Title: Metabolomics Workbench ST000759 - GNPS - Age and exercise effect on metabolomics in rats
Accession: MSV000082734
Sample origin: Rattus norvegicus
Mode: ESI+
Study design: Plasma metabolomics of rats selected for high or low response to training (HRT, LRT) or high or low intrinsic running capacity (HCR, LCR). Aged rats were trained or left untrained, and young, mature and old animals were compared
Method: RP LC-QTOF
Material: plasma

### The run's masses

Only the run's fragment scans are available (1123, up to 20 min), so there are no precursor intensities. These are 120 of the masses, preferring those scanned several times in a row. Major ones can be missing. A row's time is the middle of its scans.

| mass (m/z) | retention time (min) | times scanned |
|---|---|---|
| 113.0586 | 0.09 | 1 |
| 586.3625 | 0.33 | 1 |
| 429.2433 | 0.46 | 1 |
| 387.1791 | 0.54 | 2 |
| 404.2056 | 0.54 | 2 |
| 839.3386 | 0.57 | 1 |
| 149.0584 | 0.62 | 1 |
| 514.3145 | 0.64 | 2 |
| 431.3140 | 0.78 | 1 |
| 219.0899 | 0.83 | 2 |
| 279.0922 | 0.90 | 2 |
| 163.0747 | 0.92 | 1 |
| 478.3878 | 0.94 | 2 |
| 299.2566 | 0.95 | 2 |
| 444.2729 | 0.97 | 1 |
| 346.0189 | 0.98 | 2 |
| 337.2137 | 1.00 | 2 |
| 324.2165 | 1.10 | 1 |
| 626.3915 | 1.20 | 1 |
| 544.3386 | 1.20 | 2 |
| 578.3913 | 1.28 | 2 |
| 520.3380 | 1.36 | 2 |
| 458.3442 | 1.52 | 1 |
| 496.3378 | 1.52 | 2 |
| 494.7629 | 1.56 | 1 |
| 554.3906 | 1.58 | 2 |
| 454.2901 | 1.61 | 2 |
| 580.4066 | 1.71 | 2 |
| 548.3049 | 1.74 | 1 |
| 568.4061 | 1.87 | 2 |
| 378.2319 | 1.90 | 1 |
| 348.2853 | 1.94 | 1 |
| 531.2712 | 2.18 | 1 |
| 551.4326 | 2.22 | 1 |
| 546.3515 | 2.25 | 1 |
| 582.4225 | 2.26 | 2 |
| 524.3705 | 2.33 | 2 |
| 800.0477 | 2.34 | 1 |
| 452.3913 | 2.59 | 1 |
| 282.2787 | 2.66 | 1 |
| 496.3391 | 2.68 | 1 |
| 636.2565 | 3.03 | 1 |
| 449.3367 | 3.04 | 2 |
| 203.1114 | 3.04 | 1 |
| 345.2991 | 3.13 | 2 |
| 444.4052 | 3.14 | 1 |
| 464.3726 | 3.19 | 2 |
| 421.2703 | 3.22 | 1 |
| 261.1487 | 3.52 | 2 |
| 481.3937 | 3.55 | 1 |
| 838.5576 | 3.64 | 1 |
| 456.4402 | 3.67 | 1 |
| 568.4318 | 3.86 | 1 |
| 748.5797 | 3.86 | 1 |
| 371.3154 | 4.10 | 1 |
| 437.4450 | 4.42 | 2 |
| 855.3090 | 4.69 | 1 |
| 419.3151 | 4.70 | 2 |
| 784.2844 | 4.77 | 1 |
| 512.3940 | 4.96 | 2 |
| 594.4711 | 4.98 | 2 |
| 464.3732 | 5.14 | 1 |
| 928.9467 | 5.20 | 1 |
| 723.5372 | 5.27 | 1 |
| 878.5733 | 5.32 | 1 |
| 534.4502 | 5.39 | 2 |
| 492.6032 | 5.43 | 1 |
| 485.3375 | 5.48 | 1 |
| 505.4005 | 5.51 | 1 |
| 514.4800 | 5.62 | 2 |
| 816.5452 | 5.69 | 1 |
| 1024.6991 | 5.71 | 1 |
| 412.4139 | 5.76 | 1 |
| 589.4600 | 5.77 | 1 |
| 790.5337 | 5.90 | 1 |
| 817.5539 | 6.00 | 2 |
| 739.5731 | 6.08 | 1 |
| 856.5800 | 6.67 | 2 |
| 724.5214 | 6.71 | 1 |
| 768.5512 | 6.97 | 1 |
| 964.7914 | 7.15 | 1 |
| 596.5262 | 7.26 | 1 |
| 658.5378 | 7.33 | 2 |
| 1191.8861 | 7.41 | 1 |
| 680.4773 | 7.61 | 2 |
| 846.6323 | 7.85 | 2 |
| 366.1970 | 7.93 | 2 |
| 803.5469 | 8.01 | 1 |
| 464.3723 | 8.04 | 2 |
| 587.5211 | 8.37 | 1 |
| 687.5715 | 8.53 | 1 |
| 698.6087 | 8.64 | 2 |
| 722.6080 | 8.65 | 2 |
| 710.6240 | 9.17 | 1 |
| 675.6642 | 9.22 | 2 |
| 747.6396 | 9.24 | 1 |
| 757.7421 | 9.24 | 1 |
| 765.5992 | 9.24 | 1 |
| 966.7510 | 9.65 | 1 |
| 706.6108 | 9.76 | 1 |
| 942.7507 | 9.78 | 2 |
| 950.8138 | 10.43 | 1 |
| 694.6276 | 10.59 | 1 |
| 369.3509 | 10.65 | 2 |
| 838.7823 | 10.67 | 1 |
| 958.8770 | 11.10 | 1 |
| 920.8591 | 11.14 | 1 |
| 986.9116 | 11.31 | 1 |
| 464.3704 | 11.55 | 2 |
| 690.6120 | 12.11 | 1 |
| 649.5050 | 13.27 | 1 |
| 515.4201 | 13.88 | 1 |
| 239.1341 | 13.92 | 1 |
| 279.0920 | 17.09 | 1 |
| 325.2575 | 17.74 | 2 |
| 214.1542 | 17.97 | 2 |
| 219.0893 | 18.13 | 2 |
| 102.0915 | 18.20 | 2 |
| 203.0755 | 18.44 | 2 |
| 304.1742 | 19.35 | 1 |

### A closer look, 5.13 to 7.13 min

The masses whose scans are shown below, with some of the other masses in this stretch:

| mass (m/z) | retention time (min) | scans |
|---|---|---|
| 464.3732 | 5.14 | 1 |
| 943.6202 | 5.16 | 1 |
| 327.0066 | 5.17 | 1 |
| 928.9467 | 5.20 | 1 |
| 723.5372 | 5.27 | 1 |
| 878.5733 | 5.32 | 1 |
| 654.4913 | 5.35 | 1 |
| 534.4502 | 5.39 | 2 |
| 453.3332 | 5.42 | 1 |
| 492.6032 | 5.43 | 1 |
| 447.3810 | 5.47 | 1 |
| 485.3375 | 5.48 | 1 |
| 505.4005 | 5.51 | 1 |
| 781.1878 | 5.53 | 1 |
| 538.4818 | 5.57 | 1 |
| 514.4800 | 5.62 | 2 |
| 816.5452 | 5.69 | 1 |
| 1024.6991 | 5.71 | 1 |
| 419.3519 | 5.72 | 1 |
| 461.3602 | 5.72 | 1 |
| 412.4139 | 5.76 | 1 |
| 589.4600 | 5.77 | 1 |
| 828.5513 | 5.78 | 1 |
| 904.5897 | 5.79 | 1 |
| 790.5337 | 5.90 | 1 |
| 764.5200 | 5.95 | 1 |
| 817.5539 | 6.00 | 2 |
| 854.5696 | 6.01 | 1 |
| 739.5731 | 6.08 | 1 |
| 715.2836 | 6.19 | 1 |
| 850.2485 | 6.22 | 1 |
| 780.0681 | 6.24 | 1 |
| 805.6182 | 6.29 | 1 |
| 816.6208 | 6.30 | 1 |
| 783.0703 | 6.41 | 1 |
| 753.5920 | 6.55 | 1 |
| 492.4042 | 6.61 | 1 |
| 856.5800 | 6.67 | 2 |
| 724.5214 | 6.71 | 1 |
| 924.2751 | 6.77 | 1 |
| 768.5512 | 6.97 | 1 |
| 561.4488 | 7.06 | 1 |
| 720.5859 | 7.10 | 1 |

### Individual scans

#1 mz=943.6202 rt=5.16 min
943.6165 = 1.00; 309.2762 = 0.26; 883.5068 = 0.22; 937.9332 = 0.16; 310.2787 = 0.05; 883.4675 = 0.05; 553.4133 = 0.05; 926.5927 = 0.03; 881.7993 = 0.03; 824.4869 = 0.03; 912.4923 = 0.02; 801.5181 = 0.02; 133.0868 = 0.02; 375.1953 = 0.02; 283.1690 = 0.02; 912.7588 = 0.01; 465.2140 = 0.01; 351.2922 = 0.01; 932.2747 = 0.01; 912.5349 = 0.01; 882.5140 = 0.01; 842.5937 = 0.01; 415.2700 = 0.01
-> Precursor loses NH3 to 926.5927. By mass alone: 133.0868 C6H13O3+.

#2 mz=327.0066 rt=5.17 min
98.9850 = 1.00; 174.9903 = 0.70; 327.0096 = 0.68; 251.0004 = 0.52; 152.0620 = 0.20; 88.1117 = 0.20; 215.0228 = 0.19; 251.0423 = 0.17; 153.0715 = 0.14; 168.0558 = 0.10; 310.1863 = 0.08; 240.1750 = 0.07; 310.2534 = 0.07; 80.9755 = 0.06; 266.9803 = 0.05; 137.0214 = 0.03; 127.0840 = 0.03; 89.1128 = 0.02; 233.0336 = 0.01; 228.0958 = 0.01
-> Best ion formula, uncertain: C9H19Cl3O4P+. The call may need more than this one scan.

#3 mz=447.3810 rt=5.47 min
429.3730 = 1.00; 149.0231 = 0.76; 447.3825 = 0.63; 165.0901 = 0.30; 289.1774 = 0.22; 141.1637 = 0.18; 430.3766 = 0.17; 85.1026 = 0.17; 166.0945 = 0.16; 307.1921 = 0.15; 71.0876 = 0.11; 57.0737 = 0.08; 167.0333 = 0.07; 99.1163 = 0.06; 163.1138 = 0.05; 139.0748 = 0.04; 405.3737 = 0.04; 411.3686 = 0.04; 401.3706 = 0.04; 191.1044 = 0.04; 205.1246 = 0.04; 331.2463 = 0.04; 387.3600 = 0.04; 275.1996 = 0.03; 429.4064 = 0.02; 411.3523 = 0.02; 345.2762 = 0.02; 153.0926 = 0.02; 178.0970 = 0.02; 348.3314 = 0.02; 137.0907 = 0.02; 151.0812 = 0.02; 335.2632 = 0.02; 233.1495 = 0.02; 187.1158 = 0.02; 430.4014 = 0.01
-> Best ion formula, uncertain: C29H51O3+. Another ion of the same compound would help confirm this.

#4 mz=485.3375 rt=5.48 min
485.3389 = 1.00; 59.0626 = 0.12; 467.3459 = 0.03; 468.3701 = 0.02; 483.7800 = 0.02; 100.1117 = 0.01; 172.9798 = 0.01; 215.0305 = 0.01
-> Best ion formula, uncertain: C29H50KO3+. Another ion of the same compound would help confirm this.

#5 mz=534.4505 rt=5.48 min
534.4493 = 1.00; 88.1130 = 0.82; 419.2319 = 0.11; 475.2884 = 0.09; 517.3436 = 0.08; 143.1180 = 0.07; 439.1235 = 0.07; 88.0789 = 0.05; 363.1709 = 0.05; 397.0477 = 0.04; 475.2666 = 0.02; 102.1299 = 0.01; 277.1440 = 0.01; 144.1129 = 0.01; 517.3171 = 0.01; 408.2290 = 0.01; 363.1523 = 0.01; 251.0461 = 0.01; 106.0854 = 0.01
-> By mass alone: 143.1180 C7H15N2O+, 88.1130 C5H14N+. Candidate ion formulas, none certain: C33H60NO4+, score 0.14.

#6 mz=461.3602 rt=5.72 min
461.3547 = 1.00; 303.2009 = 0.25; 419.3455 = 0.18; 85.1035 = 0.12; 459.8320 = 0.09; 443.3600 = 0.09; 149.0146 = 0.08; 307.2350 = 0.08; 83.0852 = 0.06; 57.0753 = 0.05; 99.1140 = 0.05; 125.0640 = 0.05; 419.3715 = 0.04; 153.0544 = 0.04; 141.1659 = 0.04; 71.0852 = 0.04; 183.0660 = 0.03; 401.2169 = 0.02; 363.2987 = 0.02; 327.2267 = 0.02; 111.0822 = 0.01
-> By mass alone: 83.0852 C6H11+, 71.0852 C5H11+.

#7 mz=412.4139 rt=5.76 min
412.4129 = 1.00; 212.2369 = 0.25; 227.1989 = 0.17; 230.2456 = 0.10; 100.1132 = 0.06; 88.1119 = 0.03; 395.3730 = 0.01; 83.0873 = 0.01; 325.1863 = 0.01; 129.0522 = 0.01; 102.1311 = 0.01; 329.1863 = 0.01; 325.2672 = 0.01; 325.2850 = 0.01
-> Best ion formula, uncertain: C26H54NO2+. The call may need more than this one scan.

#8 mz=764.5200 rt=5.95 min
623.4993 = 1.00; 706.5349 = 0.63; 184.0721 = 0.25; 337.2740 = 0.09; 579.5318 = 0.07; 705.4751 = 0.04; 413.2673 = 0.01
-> The ion is C43H75NO8P+.

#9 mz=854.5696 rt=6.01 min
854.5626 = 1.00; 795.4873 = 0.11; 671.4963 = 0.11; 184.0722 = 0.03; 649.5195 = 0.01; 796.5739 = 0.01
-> The ion is C48H82NNaO8P+. Likely class: Glycerophospholipids.

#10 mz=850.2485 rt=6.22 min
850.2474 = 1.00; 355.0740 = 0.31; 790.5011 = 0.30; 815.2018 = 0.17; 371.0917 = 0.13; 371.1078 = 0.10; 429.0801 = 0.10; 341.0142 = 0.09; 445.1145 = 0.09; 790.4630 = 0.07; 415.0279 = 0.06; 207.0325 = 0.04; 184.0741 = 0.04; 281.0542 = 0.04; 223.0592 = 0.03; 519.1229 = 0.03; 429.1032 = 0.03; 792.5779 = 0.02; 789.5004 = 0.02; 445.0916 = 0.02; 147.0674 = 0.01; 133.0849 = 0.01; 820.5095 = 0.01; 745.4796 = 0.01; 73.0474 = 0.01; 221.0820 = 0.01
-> Likely siloxane background ion. A better scan would help confirm this.

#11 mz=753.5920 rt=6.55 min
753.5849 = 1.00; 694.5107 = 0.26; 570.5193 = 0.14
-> Lipid SM 36:1;O2 (C41H83N2O6P, [M+Na]+); chains and positions are not fixed.
Fragment ions:
- 694.5107 C38H74NNaO6P+ (C3H9N lost)
- 753.5849 C41H83N2NaO6P+ (precursor)

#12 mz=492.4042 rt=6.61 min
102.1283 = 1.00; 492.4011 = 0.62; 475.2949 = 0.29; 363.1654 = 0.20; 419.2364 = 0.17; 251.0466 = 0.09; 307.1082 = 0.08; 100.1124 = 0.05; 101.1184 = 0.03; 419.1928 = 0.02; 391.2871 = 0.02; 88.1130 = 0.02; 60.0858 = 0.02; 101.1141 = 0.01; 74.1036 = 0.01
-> By mass alone: 102.1283 C6H16N+. Candidate ion formulas, none certain: C30H54NO4+, score 0.25.

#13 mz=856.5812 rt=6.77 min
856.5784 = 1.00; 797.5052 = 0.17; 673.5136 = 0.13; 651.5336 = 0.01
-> C48H84NNaO8P+; most likely C48H84NO8P as [M+Na]+. No structure assigned. Likely class: Glycerophospholipids.
Fragment ions:
- 797.5052 C45H75NaO8P+ (C3H9N lost)
- 856.5784 C48H84NNaO8P+ (precursor)

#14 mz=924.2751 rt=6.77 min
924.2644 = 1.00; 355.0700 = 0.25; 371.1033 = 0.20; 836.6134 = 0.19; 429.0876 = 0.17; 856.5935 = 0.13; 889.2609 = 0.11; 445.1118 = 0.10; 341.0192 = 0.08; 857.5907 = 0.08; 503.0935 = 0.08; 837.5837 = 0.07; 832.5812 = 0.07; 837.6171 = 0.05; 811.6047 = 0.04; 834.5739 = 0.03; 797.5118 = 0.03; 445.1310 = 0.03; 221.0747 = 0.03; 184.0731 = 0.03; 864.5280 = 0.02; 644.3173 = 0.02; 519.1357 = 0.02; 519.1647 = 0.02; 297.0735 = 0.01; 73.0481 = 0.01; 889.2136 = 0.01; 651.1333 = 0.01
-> Likely siloxane background ion. A better scan would help confirm this.

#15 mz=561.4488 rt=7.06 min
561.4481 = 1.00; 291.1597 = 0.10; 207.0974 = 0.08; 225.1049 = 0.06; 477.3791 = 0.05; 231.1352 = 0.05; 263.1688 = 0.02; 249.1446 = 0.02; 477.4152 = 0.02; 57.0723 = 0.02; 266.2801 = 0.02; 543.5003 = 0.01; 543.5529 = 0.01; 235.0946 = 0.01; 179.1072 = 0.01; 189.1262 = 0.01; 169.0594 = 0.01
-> Best ion formula, uncertain: C35H61O5+. A better scan would help confirm this.

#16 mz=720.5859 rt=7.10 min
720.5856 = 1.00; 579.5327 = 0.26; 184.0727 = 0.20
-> C40H83NO7P+; most likely C40H82NO7P as [M+H]+. No structure assigned. Likely class: Glycerophospholipids. A better scan would help confirm this.
Fragment ions:
- 184.0727 C5H15NO4P+
- 579.5327 C37H71O4+
- 720.5856 C40H83NO7P+ (precursor)

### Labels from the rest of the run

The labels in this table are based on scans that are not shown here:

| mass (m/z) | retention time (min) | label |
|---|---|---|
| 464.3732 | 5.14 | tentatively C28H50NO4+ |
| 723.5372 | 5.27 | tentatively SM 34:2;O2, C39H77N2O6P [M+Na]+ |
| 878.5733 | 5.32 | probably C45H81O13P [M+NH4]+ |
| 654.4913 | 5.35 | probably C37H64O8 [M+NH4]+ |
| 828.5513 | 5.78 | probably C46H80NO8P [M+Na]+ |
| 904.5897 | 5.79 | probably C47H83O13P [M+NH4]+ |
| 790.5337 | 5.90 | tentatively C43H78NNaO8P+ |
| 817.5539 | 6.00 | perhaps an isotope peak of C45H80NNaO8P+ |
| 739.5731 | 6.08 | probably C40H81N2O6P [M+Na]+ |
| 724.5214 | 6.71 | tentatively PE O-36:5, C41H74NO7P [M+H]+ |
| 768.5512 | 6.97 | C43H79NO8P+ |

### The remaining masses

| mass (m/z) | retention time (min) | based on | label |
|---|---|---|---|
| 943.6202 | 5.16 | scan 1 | no label |
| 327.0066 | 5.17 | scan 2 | tentatively C9H19Cl3O4P+ |
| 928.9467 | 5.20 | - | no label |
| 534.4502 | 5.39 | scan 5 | no label |
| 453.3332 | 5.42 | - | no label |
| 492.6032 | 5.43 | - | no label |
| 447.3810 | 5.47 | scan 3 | tentatively C29H51O3+ |
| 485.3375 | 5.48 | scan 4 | tentatively C29H50KO3+ |
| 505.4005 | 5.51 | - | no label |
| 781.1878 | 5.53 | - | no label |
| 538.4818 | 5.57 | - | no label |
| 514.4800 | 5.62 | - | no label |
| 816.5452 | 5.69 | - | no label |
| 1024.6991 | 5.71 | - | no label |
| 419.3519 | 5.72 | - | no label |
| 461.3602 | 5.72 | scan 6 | no label |
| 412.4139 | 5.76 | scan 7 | tentatively C26H54NO2+ |
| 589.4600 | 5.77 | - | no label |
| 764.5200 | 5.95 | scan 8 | probably C43H75NO8P+ |
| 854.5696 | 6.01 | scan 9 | C48H82NNaO8P+ |
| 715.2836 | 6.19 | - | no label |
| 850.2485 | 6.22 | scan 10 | probably a siloxane background ion |
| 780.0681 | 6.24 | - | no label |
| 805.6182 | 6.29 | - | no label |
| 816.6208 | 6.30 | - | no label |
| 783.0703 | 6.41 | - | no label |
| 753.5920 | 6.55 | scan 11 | SM 36:1;O2, C41H83N2O6P [M+Na]+ |
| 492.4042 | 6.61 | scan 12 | no label |
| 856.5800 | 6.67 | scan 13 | probably C48H84NO8P [M+Na]+ |
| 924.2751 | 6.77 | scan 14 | probably a siloxane background ion |
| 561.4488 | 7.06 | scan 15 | tentatively C35H61O5+ |
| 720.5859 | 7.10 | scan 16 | probably C40H82NO7P [M+H]+ |